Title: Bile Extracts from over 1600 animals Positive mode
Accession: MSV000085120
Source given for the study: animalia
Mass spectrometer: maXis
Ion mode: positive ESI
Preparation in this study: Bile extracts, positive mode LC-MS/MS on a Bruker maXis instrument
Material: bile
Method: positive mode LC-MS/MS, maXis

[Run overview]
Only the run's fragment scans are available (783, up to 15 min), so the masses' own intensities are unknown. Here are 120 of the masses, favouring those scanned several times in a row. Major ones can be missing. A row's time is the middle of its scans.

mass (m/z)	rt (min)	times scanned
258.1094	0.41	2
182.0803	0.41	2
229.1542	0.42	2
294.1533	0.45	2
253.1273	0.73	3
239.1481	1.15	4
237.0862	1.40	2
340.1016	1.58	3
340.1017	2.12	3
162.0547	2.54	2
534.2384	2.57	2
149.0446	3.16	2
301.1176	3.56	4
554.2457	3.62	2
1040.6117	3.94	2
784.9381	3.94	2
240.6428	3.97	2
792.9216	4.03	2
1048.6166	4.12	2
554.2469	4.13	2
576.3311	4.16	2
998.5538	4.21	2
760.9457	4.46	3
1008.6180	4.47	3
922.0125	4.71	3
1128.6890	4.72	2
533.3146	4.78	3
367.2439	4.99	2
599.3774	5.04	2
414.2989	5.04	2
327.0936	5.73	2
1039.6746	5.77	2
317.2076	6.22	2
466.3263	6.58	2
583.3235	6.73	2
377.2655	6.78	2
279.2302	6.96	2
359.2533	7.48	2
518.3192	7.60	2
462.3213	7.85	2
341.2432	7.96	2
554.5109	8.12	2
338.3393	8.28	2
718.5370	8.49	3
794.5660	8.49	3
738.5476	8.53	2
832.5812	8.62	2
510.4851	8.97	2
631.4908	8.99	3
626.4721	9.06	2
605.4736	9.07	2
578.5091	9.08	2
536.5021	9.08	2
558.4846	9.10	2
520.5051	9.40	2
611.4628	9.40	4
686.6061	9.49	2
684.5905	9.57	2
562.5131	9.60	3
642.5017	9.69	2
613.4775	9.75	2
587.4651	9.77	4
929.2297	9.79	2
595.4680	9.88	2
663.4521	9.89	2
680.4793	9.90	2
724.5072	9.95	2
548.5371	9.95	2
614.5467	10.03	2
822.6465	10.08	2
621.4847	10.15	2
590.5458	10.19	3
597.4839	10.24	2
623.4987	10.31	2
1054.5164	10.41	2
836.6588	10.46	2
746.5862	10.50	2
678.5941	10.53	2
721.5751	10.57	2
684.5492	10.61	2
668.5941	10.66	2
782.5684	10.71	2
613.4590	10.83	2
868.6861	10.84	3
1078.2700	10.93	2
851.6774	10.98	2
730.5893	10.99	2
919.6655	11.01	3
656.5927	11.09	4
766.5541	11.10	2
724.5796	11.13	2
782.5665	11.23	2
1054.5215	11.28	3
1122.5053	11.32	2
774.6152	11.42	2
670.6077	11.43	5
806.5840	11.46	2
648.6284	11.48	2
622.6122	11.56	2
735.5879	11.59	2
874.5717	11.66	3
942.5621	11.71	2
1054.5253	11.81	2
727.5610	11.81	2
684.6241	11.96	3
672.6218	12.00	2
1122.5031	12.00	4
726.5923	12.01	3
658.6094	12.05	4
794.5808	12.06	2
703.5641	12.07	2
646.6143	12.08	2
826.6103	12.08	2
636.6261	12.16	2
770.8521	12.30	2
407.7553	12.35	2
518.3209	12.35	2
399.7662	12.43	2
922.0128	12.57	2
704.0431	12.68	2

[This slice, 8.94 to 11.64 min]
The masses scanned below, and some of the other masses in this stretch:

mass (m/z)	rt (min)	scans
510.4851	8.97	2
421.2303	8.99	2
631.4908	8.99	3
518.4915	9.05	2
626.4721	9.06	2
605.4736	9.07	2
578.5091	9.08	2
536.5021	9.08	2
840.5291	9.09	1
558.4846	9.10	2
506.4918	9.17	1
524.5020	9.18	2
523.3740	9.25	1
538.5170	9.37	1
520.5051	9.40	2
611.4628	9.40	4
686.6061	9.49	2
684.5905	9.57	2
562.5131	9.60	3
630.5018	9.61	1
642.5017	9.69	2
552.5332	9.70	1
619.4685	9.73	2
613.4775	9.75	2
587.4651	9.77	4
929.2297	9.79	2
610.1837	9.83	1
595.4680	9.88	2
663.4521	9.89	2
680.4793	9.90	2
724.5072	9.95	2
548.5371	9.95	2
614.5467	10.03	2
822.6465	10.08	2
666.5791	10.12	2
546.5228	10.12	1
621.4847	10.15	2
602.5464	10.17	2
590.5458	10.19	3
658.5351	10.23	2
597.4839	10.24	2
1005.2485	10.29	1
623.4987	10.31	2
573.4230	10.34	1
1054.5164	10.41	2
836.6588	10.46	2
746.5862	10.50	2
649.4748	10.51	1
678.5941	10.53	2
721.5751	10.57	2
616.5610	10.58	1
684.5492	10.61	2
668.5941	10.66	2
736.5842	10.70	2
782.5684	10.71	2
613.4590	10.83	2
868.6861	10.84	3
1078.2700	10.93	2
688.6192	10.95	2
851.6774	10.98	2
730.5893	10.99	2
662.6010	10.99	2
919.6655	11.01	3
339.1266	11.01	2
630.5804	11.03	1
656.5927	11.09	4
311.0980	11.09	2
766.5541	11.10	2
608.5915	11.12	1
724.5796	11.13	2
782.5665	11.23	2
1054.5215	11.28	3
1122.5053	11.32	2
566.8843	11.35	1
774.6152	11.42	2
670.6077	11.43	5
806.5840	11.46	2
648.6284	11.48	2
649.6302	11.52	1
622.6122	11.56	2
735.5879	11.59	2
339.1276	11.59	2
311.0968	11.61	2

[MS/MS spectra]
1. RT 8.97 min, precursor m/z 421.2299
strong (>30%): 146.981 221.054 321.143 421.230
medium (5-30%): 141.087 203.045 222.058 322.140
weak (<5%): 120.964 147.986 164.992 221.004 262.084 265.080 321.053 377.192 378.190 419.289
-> Ion C18H39NaO7P+, likely [M+Na]+ of C18H39O7P; structure open.
Peaks:
421.230 C18H39NaO7P+ precursor
321.143 C12H27NaO6P+
146.981 C2H5NaO4P+
141.087 C6H14NaO2+
Chance of each structure for C18H39O7P [M+Na]+:
Tri(butoxyethyl)phosphate, CCCCOCCOP(=O)(OCCOCCCC)OCCOCCCC (0.17)
other (0.83)

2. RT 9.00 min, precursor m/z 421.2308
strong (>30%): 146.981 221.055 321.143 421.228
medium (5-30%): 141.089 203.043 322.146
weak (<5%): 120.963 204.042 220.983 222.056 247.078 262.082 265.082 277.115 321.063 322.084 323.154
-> Ion C18H39NaO7P+, likely [M+Na]+ of C18H39O7P; structure open.
Peaks:
421.228 C18H39NaO7P+ precursor
321.143 C12H27NaO6P+
203.043 C6H13NaO4P+
146.981 C2H5NaO4P+
Chance of each structure for C18H39O7P [M+Na]+:
Tri(butoxyethyl)phosphate, CCCCOCCOP(=O)(OCCOCCCC)OCCOCCCC (0.17)
other (0.83)

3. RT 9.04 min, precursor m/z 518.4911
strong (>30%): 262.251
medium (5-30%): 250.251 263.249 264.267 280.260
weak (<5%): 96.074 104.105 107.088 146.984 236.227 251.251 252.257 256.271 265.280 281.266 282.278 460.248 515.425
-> Ion C34H64NO2+, likely [M+H-H2O]+ of C34H65NO3; structure open.
Peaks:
280.260 C18H34NO+
264.267 C18H34N+
262.251 C18H32N+
250.251 C17H32N+

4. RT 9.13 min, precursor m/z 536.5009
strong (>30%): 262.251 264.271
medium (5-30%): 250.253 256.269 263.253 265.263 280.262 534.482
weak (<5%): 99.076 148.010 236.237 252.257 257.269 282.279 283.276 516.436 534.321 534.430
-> Appears at about the same time as scan 3, and together they fit one molecule, C34H65NO3, as [M+H-H2O]+ there and [M+H]+ here. [M+H]+ of Cer 34:2;O2, C34H65NO3 (rule-based lipid annotation).
Peaks:
282.279 C18H36NO+
280.262 C18H34NO+
262.251 C18H32N+
250.253 C17H32N+

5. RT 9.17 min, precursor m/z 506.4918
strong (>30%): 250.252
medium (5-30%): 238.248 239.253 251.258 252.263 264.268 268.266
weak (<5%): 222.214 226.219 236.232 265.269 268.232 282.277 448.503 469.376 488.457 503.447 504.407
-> Ion C33H64NO2+, likely [M+H-H2O]+ of C33H65NO3; structure open.
Peaks:
264.268 C18H34N+
250.252 C17H32N+

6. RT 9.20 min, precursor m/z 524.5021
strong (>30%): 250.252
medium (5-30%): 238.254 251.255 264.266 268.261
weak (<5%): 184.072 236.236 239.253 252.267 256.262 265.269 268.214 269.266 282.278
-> Appears at about the same time as scan 5, and together they fit one molecule, C33H65NO3, as [M+H-H2O]+ there and [M+H]+ here. That would make the ion C33H66NO3+.
Peaks:
268.261 C17H34NO+
264.266 C18H34N+
250.252 C17H32N+
238.254 C16H32N+

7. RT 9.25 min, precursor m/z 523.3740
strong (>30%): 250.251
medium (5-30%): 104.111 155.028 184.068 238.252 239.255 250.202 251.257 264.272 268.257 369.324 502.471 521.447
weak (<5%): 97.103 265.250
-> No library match. Tentative formulas, best first: C29H51N2O6+ 0.10.

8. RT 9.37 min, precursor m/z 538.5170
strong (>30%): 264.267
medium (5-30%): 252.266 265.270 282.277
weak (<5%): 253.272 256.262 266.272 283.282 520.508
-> Fragments are those of a ceramide. Mass fits Cer 18:1;O2/16:0, C34H67NO3, as [M+H]+. Double-bond positions are not determined.
Peaks:
282.277 C18H36NO+
264.267 C18H34N+
252.266 C17H34N+

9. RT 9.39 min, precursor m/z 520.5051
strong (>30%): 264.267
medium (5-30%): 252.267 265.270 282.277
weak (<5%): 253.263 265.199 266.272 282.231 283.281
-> Appears at about the same time as scan 8, and the two masses fit one molecule, C34H67NO3, as [M+H]+ there and [M+H-H2O]+ here. The ion is then C34H66NO2+.
Peaks:
282.277 C18H36NO+
264.267 C18H34N+
252.267 C17H34N+

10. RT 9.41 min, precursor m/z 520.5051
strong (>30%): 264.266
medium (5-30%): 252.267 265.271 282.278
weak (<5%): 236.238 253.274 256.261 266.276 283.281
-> Appears at about the same time as scan 8, and the two masses fit one molecule, C34H67NO3, as [M+H]+ there and [M+H-H2O]+ here. That would make the ion C34H66NO2+.
Peaks:
282.278 C18H36NO+
264.266 C18H34N+
252.267 C17H34N+

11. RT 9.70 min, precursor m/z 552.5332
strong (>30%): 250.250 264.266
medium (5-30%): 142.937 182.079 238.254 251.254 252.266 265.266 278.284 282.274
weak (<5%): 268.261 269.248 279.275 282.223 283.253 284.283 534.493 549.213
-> Level 3: Cer 35:1;O2 | C35H69NO3 | [M+H]+.
Peaks:
278.284 C19H36N+
268.261 C17H34NO+
264.266 C18H34N+
252.266 C17H34N+
250.250 C17H32N+
238.254 C16H32N+

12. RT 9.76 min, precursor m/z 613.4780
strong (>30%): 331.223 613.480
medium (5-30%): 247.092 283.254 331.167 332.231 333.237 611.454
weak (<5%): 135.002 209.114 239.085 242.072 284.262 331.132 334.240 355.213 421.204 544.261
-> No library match. Tentative formulas, best first: C34H65N2O7+ 0.19.

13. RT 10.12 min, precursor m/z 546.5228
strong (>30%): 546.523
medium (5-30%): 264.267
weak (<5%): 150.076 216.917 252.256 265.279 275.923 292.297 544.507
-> Lipid: Cer 36:2;O2 (C36H69NO3, [M+H-H2O]+).
Peaks:
546.523 C36H68NO2+ precursor
292.297 C20H38N+
264.267 C18H34N+

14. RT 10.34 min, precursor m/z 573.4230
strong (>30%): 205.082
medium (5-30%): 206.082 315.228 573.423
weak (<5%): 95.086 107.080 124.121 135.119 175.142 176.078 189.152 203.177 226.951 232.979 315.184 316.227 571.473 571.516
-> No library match. Tentative formulas, best first: C34H57N2O5+ 0.17.

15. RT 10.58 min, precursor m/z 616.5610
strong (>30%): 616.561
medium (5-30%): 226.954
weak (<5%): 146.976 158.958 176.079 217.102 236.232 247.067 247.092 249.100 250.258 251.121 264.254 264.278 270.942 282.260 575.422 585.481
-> Tentative composition C40H74NO3+. This scan alone may not settle the call.

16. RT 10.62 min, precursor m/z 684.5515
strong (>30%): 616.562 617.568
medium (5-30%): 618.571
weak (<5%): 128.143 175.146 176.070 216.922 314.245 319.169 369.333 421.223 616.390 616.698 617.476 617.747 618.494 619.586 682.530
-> Likely inorganic or metal-containing ion.

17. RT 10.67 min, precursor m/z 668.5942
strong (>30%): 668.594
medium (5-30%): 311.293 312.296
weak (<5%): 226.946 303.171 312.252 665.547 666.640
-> Likely inorganic or metal-containing ion. This scan alone may not settle the call.

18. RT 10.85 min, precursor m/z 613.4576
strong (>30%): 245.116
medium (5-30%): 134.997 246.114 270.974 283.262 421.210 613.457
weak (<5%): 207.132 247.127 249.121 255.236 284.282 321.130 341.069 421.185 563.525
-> Tentative composition C40H62NaO3+. This ion alone may not settle the call.
Peaks:
613.457 C40H62NaO3+ precursor
283.262 C18H35O2+

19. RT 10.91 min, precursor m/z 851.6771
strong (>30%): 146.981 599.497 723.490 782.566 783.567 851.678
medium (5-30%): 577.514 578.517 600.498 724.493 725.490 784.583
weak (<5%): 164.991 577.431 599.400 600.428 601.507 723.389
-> Tentative composition C50H93NO7P+. What was isolated is the M+1 isotope of that ion.

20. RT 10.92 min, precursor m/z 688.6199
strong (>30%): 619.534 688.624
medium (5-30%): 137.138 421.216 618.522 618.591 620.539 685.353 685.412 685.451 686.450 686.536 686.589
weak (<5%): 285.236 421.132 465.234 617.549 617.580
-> Composition C42H83NNaO4+; not identified further. This ion alone may not settle the call. Some main peaks are unassigned, so the spectrum may be mixed.

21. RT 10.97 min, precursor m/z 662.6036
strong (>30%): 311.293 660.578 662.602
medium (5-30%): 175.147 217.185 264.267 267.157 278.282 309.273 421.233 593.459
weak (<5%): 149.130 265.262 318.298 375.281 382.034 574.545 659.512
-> Likely inorganic or metal-containing ion. This scan alone may not settle the call.

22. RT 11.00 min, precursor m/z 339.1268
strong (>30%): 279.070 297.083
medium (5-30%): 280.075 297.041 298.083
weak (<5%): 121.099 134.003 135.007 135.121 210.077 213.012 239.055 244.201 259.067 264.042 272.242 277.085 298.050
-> Tentative composition C17H18F3N2O2+.
Peaks:
297.083 C14H12F3N2O2+ loss of C3H6
279.070 C14H10F3N2O+ loss of C3H8O
Chance of each structure for C17H17F3N2O2 [M+H]+:
Cc1c(Nc2ncccc2C(=O)OC(C)C)cccc1C(F)(F)F (0.41)
other (0.59)

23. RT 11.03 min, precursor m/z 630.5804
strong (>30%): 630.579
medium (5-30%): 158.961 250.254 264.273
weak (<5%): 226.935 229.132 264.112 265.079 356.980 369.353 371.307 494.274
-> A weak lead: Cer 41:4;O2, C41H75NO3, [M+H]+.

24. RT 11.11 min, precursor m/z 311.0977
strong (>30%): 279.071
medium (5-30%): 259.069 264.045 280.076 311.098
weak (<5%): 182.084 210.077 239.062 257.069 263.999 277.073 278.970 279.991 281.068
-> [M+H]+ of C15H13F3N2O2; best candidate, uncertain: COC(=O)c1cccnc1Nc1cccc(C(F)(F)F)c1C.
Peaks:
311.098 C15H14F3N2O2+ precursor
279.071 C14H10F3N2O+ loss of CH4O
Chance of each structure for C15H13F3N2O2 [M+H]+:
COC(=O)c1cccnc1Nc1cccc(C(F)(F)F)c1C (0.54)
other (0.46)

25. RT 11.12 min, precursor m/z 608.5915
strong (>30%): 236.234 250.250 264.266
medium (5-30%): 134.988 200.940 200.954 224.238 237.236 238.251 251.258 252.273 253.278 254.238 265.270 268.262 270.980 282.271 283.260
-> Lipid Cer 39:1;O2 (C39H77NO3, [M+H]+); chains and positions are not fixed.
Peaks:
283.260 C18H35O2+
268.262 C17H34NO+
264.266 C18H34N+
250.250 C17H32N+
238.251 C16H32N+
236.234 C16H30N+
224.238 C15H30N+

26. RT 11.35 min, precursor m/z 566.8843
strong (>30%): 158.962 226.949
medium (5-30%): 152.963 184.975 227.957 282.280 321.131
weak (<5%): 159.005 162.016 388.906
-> Likely salt cluster ion.

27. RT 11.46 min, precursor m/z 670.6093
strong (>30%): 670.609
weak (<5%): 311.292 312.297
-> Likely inorganic or metal-containing ion. This scan alone may not settle the call.

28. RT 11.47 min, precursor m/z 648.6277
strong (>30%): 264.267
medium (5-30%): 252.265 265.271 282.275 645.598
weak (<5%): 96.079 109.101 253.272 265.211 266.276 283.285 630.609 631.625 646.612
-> ceramide; Cer 18:1;O2/24:1; C42H81NO3; [M+H]+.
Peaks:
282.275 C18H36NO+
264.267 C18H34N+
252.265 C17H34N+

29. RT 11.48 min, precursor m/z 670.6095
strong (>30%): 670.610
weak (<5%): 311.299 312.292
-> Comes out with scan 28, and together they fit one molecule, C42H81NO3, as [M+H]+ there and [M+Na]+ here. A weak lead: Cer 42:2;O2, C42H81NO3, [M+Na]+. This ion alone may not settle the call.
Peaks:
670.610 C42H81NNaO3+ precursor
312.292 C19H38NO2+

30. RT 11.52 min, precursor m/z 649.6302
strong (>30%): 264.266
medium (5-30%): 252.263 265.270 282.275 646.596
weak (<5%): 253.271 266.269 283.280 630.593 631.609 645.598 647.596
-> A weak lead: Cer 42:2;O2, C42H81NO3, [M+H]+. What was isolated is the M+1 isotope of that ion.

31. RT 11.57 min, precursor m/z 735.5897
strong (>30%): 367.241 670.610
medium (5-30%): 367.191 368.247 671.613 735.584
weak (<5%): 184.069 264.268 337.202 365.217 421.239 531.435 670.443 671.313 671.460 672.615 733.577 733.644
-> Tentative composition C46H80NaO5+. This scan alone may not settle the call. Some main peaks are unassigned, so the spectrum may be mixed.

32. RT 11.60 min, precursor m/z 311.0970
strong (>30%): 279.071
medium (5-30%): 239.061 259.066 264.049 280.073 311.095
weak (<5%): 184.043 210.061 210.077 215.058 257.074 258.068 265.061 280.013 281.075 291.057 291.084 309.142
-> [M+H]+ of C15H13F3N2O2; best candidate, uncertain: COC(=O)c1cccnc1Nc1cccc(C(F)(F)F)c1C.
Peaks:
279.071 C14H10F3N2O+ loss of CH4O
239.061 C11H9F2N2O2+ loss of C4H5F
Chance of each structure for C15H13F3N2O2 [M+H]+:
COC(=O)c1cccnc1Nc1cccc(C(F)(F)F)c1C (0.54)
other (0.46)

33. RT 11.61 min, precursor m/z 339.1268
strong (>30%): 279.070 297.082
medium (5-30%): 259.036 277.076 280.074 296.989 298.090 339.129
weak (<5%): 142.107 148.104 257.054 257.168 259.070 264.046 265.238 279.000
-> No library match. Tentative formulas, best first: C18H19N4OS+ 0.35.

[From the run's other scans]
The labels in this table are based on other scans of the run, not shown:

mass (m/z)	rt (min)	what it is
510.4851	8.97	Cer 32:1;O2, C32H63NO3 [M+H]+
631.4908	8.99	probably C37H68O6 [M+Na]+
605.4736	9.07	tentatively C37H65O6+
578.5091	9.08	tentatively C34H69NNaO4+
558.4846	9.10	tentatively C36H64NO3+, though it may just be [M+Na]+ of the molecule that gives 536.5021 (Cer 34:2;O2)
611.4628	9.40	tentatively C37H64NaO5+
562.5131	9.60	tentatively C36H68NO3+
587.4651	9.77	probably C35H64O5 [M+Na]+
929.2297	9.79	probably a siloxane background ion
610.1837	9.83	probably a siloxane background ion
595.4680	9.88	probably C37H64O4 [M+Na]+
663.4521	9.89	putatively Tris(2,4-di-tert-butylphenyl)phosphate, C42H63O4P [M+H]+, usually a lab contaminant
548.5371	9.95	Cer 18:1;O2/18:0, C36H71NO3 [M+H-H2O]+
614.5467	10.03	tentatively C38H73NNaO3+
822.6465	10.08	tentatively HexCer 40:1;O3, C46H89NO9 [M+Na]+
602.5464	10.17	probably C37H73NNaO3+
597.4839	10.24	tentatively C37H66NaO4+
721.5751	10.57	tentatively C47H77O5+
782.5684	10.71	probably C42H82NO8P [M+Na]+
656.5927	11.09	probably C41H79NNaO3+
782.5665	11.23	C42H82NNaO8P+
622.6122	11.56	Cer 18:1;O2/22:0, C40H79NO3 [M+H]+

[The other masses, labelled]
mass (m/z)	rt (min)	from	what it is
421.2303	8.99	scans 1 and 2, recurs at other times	probably C18H39O7P [M+Na]+ (perhaps background, or a peak's tail)
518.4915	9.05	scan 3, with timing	probably [M+H-H2O]+ of the molecule that gives 536.5021 (Cer 34:2;O2)
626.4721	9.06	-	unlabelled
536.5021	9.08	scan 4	Cer 34:2;O2, C34H65NO3 [M+H]+
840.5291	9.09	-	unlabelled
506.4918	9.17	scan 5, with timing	probably [M+H-H2O]+ of the molecule that gives 524.5020 (C33H65NO3)
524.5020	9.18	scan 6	probably C33H65NO3 [M+H]+
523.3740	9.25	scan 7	unlabelled
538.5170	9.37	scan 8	Cer 18:1;O2/16:0, C34H67NO3 [M+H]+
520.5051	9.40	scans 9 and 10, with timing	probably [M+H-H2O]+ of the molecule that gives 538.5170 (Cer 18:1;O2/16:0)
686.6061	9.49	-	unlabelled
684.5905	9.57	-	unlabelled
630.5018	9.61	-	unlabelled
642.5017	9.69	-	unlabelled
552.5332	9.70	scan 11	Cer 35:1;O2, C35H69NO3 [M+H]+
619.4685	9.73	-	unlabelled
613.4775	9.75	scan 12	unlabelled
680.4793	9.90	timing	probably [M+NH4]+ of the molecule that gives 663.4521 (putatively Tris(2,4-di-tert-butylphenyl)phosphate), usually a lab contaminant
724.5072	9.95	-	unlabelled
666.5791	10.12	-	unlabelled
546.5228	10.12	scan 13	Cer 36:2;O2, C36H69NO3 [M+H-H2O]+
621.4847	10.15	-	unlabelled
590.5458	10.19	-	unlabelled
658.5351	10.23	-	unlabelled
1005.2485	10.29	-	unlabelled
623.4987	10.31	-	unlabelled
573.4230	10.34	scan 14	unlabelled
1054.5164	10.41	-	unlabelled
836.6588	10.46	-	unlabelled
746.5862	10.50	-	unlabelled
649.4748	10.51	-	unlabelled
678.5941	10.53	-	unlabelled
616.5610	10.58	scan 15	tentatively C40H74NO3+
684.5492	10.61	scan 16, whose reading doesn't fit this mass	unlabelled
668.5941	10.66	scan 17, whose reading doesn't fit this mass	unlabelled
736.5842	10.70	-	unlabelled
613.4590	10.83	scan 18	tentatively C40H62NaO3+
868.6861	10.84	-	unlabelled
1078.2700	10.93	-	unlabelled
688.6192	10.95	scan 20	probably C42H83NNaO4+ (the spectrum may be mixed)
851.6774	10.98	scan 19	perhaps an isotope peak of C50H93NO7P+
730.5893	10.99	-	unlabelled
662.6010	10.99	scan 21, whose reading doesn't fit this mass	unlabelled
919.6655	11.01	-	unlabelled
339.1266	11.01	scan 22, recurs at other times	tentatively C17H18F3N2O2+ (perhaps background, or a peak's tail)
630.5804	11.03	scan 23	tentatively Cer 41:4;O2, C41H75NO3 [M+H]+
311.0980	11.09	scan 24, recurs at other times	tentatively COC(=O)c1cccnc1Nc1cccc(C(F)(F)F)c1C, C15H13F3N2O2 [M+H]+ (perhaps background, or a peak's tail)
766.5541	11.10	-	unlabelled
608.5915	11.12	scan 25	Cer 39:1;O2, C39H77NO3 [M+H]+
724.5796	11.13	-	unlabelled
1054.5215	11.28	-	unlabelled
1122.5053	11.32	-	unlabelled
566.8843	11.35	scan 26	probably a salt cluster ion
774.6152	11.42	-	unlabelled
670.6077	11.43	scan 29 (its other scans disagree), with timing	probably [M+Na]+ of the molecule that gives 648.6284 (Cer 18:1;O2/24:1)
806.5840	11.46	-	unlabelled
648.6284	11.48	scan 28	Cer 18:1;O2/24:1, C42H81NO3 [M+H]+
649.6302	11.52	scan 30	perhaps an isotope peak of C42H82NO3+
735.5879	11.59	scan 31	tentatively C46H80NaO5+ (the spectrum may be mixed)
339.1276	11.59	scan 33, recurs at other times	unlabelled (perhaps background, or a peak's tail)
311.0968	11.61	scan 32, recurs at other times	tentatively COC(=O)c1cccnc1Nc1cccc(C(F)(F)F)c1C, C15H13F3N2O2 [M+H]+ (perhaps background, or a peak's tail)

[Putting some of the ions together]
- At 9.08 min, 2 masses probably come from one molecule, Cer 34:2;O2 (C34H65NO3): 536.5021 [M+H]+ and 518.4915 [M+H-H2O]+.
- At 9.18 min, 2 masses probably come from one molecule, C33H65NO3: 524.5020 [M+H]+ and 506.4918 [M+H-H2O]+.
- At 9.37 min, 2 masses probably come from one molecule, Cer 18:1;O2/16:0 (C34H67NO3): 538.5170 [M+H]+ and 520.5051 [M+H-H2O]+.
- At 9.89 min, 2 masses probably come from one molecule, putatively Tris(2,4-di-tert-butylphenyl)phosphate (C42H63O4P), usually a lab contaminant: 663.4521 [M+H]+ and 680.4793 [M+NH4]+.
- At 11.48 min, 2 masses probably come from one molecule, Cer 18:1;O2/24:1 (C42H81NO3): 648.6284 [M+H]+ and 670.6077 [M+Na]+.